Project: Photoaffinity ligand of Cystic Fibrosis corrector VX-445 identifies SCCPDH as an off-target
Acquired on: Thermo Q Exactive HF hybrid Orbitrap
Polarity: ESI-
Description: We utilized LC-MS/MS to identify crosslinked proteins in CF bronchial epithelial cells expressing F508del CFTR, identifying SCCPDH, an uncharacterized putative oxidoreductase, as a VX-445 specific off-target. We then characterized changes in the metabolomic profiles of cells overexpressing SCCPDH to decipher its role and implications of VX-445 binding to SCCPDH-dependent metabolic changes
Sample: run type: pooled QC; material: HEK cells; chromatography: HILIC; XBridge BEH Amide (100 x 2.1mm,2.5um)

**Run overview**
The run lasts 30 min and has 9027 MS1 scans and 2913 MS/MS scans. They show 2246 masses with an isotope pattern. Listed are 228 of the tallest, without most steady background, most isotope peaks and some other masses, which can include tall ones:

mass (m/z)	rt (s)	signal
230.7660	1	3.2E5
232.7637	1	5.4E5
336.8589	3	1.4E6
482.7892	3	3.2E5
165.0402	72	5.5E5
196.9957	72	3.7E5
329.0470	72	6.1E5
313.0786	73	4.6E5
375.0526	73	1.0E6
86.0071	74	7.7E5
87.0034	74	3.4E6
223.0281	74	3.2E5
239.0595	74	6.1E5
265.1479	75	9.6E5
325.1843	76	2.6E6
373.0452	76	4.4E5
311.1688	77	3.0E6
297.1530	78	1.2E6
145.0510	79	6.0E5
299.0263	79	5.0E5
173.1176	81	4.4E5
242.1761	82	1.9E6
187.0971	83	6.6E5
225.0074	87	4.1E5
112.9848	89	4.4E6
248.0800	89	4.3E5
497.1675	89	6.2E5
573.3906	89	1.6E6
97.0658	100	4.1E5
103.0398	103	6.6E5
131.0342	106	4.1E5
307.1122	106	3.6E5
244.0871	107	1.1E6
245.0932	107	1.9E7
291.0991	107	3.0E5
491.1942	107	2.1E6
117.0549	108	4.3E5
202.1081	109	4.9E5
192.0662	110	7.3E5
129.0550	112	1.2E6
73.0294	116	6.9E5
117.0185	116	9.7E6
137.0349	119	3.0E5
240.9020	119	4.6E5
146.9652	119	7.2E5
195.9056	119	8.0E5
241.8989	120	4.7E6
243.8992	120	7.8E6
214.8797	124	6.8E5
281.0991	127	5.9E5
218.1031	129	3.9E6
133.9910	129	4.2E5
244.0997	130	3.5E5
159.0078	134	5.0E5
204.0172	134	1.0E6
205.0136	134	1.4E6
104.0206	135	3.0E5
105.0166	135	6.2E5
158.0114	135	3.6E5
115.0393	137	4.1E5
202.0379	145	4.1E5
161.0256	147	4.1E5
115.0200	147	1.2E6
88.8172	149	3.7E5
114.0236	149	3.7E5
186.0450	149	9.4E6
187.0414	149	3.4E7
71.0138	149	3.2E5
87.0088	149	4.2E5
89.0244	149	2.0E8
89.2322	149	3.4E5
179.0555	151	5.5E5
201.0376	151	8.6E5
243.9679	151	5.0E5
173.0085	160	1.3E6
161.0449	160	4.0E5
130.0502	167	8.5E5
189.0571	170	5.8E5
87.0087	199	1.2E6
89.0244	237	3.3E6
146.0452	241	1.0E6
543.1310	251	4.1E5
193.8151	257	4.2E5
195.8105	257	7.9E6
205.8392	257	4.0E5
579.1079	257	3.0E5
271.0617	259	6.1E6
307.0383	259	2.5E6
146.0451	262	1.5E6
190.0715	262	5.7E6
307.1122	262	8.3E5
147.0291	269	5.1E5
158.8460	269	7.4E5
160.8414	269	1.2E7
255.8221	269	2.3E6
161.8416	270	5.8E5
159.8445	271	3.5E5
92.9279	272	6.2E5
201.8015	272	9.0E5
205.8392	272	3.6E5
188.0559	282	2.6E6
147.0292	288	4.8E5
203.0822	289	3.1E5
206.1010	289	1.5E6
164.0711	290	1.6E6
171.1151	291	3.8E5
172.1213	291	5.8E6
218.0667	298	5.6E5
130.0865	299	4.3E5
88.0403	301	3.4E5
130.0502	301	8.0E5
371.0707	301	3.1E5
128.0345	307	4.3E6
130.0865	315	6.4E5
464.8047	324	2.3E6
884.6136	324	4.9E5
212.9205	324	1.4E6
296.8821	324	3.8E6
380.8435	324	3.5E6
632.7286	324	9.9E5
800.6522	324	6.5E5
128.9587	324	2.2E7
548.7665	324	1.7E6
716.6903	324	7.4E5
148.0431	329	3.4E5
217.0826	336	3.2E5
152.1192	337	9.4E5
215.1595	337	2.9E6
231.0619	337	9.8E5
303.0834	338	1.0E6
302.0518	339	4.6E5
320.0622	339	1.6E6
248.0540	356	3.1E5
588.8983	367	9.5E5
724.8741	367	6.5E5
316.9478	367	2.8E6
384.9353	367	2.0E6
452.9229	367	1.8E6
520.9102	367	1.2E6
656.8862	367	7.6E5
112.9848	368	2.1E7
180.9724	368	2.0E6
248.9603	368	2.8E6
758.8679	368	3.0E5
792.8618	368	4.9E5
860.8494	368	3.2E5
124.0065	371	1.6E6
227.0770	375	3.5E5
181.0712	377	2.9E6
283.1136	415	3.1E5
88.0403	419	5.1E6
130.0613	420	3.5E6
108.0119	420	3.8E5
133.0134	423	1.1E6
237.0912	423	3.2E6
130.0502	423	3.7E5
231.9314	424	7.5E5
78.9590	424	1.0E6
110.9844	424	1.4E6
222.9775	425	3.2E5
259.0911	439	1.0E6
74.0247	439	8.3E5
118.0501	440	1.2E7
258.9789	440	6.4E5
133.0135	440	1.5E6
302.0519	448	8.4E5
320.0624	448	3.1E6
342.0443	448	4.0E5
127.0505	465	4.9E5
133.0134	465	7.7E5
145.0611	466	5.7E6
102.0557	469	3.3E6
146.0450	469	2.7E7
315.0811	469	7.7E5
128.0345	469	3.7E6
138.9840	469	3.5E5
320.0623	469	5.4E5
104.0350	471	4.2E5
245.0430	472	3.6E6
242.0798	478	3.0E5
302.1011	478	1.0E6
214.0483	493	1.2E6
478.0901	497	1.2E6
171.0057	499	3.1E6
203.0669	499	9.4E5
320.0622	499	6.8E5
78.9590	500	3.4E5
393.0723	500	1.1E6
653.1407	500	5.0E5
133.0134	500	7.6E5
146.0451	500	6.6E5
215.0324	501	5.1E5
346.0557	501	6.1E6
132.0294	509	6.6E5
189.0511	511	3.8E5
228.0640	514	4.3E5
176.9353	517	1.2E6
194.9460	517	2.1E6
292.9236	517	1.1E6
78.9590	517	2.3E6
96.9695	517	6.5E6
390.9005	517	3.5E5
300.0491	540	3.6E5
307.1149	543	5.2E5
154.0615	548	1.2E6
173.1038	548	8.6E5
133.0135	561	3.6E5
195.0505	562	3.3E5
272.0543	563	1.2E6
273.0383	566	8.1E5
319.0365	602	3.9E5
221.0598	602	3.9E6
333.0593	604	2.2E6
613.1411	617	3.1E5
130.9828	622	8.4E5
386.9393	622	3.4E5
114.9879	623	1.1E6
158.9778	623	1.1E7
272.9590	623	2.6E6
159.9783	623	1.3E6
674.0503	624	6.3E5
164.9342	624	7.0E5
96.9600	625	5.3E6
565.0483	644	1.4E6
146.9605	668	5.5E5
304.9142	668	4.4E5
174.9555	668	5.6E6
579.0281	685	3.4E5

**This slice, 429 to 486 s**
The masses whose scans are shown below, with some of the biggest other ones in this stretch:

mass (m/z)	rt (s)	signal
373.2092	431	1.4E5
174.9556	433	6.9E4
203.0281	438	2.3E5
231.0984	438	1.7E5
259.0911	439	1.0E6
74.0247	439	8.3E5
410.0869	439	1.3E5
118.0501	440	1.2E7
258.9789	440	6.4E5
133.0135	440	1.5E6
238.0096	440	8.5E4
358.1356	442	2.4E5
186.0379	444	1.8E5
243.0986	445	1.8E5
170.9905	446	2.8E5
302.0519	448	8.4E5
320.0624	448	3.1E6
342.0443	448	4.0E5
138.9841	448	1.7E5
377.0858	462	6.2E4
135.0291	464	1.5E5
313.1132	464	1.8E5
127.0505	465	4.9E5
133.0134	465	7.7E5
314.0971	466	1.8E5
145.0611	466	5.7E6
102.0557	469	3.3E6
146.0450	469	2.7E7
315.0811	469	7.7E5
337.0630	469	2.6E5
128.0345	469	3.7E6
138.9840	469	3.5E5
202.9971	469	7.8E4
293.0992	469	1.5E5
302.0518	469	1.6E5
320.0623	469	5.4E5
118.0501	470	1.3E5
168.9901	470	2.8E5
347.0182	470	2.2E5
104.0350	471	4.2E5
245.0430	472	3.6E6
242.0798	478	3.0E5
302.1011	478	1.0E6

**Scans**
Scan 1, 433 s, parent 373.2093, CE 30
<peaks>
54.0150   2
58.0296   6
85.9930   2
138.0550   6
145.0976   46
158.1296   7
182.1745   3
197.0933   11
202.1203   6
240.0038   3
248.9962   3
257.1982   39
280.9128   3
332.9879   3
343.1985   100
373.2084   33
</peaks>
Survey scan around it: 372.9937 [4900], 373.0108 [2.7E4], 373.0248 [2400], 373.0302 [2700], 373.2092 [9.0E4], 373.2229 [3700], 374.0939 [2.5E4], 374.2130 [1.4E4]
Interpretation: C16H29N4O6-; most likely C16H30N4O6 as [M-H]-. No structure assigned. Likely class: Polypeptides.
Candidates for C16H30N4O6 [M-H]-, with the chance of each: CC(=O)NC(C(=O)NC(CO)C(=O)NC(CCCCN)C(=O)O)C(C)C (in silico) 0.17; not listed 0.83
Fragment ions: 58.0296 = C2H4NO-; 138.0550 = C7H8NO2-; 145.0976 = C6H13N2O2-; 158.1296 = C7H16N3O-; 197.0933 = C9H13N2O3- (C7H16N2O3 lost); 202.1203 = C8H16N3O3- (C8H13NO3 lost); 257.1982 = C12H25N4O2- (C4H4O4 lost); 343.1985 = C15H27N4O5- (CH2O lost); 373.2084 = C16H29N4O6- (precursor)

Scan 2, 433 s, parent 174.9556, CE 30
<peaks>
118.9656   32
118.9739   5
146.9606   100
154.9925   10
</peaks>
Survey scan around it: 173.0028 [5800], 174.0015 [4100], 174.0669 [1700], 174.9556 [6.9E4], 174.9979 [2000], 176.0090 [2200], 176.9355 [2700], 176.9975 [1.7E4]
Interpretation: Reads as inorganic or metal-containing ion.

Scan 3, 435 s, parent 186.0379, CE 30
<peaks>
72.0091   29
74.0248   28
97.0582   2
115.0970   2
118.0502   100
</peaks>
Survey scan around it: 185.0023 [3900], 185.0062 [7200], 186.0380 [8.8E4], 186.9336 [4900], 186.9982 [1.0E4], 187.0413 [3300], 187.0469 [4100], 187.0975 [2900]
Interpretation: C5H9NNaO5-; most likely C4H9NO3 as [M-H+HCOONa]-. No structure assigned. Another ion of the same compound would help confirm this.
Fragment ions: 72.0091 = C2H2NO2- (C3H7NaO3 lost); 74.0248 = C2H4NO2- (C3H5NaO3 lost); 118.0502 = C4H8NO3- (CHNaO2 lost)

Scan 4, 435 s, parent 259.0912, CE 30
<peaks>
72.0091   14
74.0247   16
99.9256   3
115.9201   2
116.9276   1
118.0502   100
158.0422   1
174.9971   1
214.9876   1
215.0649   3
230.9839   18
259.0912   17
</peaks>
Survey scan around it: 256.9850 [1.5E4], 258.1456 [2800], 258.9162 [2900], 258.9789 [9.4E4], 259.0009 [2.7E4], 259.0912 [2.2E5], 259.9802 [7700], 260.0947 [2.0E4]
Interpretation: Candidate ion formulas, none certain: C10H15N2O6-, score 0.10.

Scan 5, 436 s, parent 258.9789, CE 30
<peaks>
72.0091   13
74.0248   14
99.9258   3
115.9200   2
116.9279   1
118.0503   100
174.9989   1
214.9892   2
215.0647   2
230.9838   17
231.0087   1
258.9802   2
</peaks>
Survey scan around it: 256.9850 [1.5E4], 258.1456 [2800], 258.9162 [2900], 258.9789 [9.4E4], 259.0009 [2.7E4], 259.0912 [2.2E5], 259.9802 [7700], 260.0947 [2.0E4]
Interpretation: Candidate ion formulas, none certain: C4H8N2O7PS-, score 0.15. The spectrum may be mixed.

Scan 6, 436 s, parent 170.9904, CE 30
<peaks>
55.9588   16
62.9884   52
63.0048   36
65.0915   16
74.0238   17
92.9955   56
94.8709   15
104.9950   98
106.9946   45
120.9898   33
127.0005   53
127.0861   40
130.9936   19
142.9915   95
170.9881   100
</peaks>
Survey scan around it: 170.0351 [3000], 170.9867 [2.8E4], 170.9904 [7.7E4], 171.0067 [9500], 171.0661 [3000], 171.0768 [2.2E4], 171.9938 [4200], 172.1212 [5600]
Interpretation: Losses from the precursor: CO2 to 127.0005.

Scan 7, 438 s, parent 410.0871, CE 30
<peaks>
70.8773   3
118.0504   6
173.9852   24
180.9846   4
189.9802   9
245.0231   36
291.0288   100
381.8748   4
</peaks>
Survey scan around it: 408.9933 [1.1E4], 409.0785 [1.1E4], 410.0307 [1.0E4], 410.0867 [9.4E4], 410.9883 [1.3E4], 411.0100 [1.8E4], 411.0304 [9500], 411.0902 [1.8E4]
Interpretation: Candidate ion formulas, none certain: C13H20N3O10S-, score 0.28.

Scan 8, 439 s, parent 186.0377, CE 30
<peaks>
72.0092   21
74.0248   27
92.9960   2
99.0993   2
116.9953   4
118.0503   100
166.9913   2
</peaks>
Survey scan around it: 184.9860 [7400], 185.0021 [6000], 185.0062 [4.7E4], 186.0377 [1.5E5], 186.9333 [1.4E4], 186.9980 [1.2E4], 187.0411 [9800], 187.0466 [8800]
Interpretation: C5H9NNaO5-; most likely C4H9NO3 as [M-H+HCOONa]-. No structure assigned. Another ion of the same compound would help confirm this.
Fragment ions: 72.0092 = C2H2NO2- (C3H7NaO3 lost); 74.0248 = C2H4NO2- (C3H5NaO3 lost); 118.0503 = C4H8NO3- (CHNaO2 lost)

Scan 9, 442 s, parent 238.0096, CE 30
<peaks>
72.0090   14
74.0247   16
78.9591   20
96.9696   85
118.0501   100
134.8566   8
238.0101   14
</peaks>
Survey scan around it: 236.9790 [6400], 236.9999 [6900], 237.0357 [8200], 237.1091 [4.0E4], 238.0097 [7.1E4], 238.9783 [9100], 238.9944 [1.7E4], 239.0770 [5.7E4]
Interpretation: Candidate ion formulas, none certain: C6H9NO7P-, score 0.08.

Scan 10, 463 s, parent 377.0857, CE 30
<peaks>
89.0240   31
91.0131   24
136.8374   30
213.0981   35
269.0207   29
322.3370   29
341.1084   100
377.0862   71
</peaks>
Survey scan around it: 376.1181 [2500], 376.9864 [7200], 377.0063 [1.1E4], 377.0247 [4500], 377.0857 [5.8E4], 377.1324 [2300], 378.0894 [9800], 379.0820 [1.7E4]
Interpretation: Losses from the precursor: HCl to 341.1084.

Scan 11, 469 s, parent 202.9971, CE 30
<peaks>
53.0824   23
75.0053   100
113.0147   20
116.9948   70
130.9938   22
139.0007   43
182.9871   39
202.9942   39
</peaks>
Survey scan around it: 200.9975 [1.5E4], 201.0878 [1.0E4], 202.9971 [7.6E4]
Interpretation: C5H3F4O4-; most likely C5H4F4O4 as [M-H]-. No structure assigned.
Candidates for C5H4F4O4 [M-H]-, with the chance of each: 2,2,4,4-tetrafluoropentanedioic acid, O=C(O)C(F)(F)CC(F)(F)C(=O)O 0.38; 2,2,3,3-tetrafluoropentanedioic acid, O=C(O)CC(F)(F)C(F)(F)C(=O)O 0.29; 2,2,3,4-tetrafluoropentanedioic acid, O=C(O)C(F)C(F)C(F)(F)C(=O)O 0.07; not listed 0.26
Fragment ions: 75.0053 = C3HF2- (C2H2F2O4 lost); 116.9948 = C5F3-; 130.9938 = C5HF2O2-; 139.0007 = C4H2F3O2- (CHFO2 lost)

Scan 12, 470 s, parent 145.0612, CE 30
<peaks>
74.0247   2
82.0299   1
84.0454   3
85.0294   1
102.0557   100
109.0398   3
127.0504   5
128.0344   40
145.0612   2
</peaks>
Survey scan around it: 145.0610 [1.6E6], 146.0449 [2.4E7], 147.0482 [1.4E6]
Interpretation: Likely Glutamine, NC(=O)CCC(N)C(=O)O (C5H10N2O3, [M-H]-). Likely class: Carboxylic acids and derivatives.
Candidates for C5H10N2O3 [M-H]-, with the chance of each: Glutamine, NC(=O)CCC(N)C(=O)O 0.83; not listed 0.17
Fragment ions: 102.0557 = C4H8NO2- (HNCO lost); 127.0504 = C5H7N2O2- (H2O lost); 128.0344 = C5H6NO3- (NH3 lost); 145.0612 = C5H9N2O3- (precursor)

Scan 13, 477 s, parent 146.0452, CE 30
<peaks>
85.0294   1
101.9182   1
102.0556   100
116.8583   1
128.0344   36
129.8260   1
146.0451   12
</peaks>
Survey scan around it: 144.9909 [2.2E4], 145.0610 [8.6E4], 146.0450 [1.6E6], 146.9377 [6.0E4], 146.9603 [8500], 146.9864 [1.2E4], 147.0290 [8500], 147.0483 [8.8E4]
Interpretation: Ion formula C5H8NO4-; adduct and structure open. Likely class: Carboxylic acids and derivatives.
Fragment ions: 102.0556 = C4H8NO2- (CO2 lost); 128.0344 = C5H6NO3- (H2O lost); 146.0451 = C5H8NO4- (precursor)

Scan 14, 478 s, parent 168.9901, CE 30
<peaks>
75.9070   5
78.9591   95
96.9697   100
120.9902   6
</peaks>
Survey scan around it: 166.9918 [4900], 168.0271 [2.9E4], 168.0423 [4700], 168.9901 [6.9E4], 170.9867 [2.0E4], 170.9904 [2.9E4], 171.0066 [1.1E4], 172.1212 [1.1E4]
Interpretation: C3H6O6P-; most likely C3H7O6P as [M-H]-. No structure assigned.
Candidates for C3H7O6P [M-H]-, with the chance of each: Dihydroxyacetone phosphate, O=C(CO)COP(=O)(O)O 0.18; not listed 0.82
Fragment ions: 78.9591 = O3P- (C3H6O3 lost); 96.9697 = H2O4P- (C3H4O2 lost)

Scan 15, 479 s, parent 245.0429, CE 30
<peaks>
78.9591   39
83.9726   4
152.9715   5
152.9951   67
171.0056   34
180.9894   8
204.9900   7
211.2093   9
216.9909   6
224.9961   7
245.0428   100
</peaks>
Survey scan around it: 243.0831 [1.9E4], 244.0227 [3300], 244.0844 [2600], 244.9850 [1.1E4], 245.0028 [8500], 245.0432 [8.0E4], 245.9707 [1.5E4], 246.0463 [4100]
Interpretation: Ion formula C6H14O8P-; adduct and structure open.
Fragment ions: 78.9591 = O3P- (C6H14O5 lost); 152.9951 = C3H6O5P- (C3H8O3 lost); 171.0056 = C3H8O6P- (C3H6O2 lost); 180.9894 = C4H6O6P-; 245.0428 = C6H14O8P- (precursor)

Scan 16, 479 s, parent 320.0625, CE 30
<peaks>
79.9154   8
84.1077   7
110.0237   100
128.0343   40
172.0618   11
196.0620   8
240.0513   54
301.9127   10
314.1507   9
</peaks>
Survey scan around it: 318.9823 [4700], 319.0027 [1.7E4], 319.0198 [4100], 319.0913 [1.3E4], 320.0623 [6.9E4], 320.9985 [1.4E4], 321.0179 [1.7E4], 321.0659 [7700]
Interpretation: C11H14NO10-; most likely C11H15NO10 as [M-H]-. No structure assigned.
Candidates for C11H15NO10 [M-H]-, with the chance of each: O=C(O)CCC(NC(=O)CC(O)(CC(=O)O)C(=O)O)C(=O)O 0.47; O=C(O)CCC(NC(=O)C(O)(CC(=O)O)CC(=O)O)C(=O)O 0.30; not listed 0.23
Fragment ions: 110.0237 = C5H4NO2-; 128.0343 = C5H6NO3- (C6H8O7 lost); 172.0618 = C7H10NO4- (C4H4O6 lost); 196.0620 = C9H10NO4- (C2H4O6 lost); 240.0513 = C10H10NO6- (CH4O4 lost)

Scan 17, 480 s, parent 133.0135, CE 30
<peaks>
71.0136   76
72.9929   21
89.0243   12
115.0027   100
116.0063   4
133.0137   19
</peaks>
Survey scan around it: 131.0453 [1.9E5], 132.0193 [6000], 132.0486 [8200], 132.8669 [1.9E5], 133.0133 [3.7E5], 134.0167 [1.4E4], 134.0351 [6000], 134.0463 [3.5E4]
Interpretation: Ion formula C4H5O5-; adduct and structure open.
Fragment ions: 71.0136 = C3H3O2- (CH2O3 lost); 72.9929 = C2HO3- (C2H4O2 lost); 89.0243 = C3H5O3- (CO2 lost); 115.0027 = C4H3O4- (H2O lost); 133.0137 = C4H5O5- (precursor)

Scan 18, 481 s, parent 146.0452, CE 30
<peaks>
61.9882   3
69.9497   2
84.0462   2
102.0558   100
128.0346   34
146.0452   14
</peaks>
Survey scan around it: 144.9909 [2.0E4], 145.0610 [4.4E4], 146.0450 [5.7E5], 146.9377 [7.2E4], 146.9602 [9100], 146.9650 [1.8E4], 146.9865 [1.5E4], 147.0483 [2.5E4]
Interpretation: Ion formula C5H8NO4-; adduct and structure open. Likely class: Carboxylic acids and derivatives.
Fragment ions: 102.0558 = C4H8NO2- (CO2 lost); 128.0346 = C5H6NO3- (H2O lost); 146.0452 = C5H8NO4- (precursor)

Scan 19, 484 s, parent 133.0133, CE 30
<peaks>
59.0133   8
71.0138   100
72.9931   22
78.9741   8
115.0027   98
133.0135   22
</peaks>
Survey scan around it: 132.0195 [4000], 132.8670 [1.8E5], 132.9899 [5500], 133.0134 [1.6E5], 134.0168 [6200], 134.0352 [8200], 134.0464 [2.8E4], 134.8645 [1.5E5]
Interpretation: Ion formula C4H5O5-; adduct and structure open.
Fragment ions: 59.0133 = C2H3O2- (C2H2O3 lost); 71.0138 = C3H3O2- (CH2O3 lost); 72.9931 = C2HO3- (C2H4O2 lost); 115.0027 = C4H3O4- (H2O lost); 133.0135 = C4H5O5- (precursor)

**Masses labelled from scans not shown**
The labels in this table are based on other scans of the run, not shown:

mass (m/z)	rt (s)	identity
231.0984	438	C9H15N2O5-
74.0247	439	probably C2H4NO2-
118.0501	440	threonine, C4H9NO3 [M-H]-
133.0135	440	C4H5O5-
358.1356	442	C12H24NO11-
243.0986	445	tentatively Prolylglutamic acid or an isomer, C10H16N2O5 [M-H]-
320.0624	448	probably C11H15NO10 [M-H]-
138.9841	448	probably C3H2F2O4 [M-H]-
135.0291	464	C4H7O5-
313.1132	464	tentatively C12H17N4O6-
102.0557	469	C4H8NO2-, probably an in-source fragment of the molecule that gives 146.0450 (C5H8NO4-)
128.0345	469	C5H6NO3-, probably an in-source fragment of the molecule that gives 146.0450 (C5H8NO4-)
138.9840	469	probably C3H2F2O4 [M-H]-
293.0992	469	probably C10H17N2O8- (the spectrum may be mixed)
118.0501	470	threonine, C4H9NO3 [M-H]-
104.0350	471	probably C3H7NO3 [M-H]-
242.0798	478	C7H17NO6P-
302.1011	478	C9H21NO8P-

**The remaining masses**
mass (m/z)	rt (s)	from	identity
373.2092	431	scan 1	probably C16H30N4O6 [M-H]-
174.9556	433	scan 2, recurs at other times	probably an inorganic or metal-containing ion (perhaps background, or a peak's tail)
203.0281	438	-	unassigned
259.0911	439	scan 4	unassigned
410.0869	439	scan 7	unassigned
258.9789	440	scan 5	unassigned
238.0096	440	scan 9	unassigned
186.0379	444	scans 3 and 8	probably C4H9NO3 [M-H+HCOONa]-
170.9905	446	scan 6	unassigned
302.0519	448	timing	probably [M-H-H2O]- of the molecule that gives 320.0624 (C11H15NO10)
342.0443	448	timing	probably [M+Na-2H]- of the molecule that gives 320.0624 (C11H15NO10)
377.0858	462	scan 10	unassigned
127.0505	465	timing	probably [M-H-H2O]- of the molecule that gives 145.0611 (likely Glutamine)
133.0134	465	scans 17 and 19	C4H5O5-
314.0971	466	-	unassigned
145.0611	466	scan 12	likely Glutamine, C5H10N2O3 [M-H]-
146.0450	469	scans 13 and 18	C5H8NO4-
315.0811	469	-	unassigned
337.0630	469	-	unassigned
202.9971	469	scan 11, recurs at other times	probably C5H4F4O4 [M-H]- (perhaps background, or a peak's tail)
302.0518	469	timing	probably [M-H-H2O]- of the molecule that gives 320.0623 (C11H15NO10)
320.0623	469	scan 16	probably C11H15NO10 [M-H]-
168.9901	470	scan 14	probably C3H7O6P [M-H]-
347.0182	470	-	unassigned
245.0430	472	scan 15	C6H14O8P-

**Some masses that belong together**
- At 448 s, 3 masses probably come from one molecule, C11H15NO10: 320.0624 [M-H]-, 342.0443 [M+Na-2H]- and 302.0519 [M-H-H2O]-.
- At 466 s, 2 masses probably come from one molecule, likely Glutamine (C5H10N2O3): 145.0611 [M-H]- and 127.0505 [M-H-H2O]-.
- At 469 s, 2 masses probably come from one molecule, C11H15NO10: 320.0623 [M-H]- and 302.0518 [M-H-H2O]-.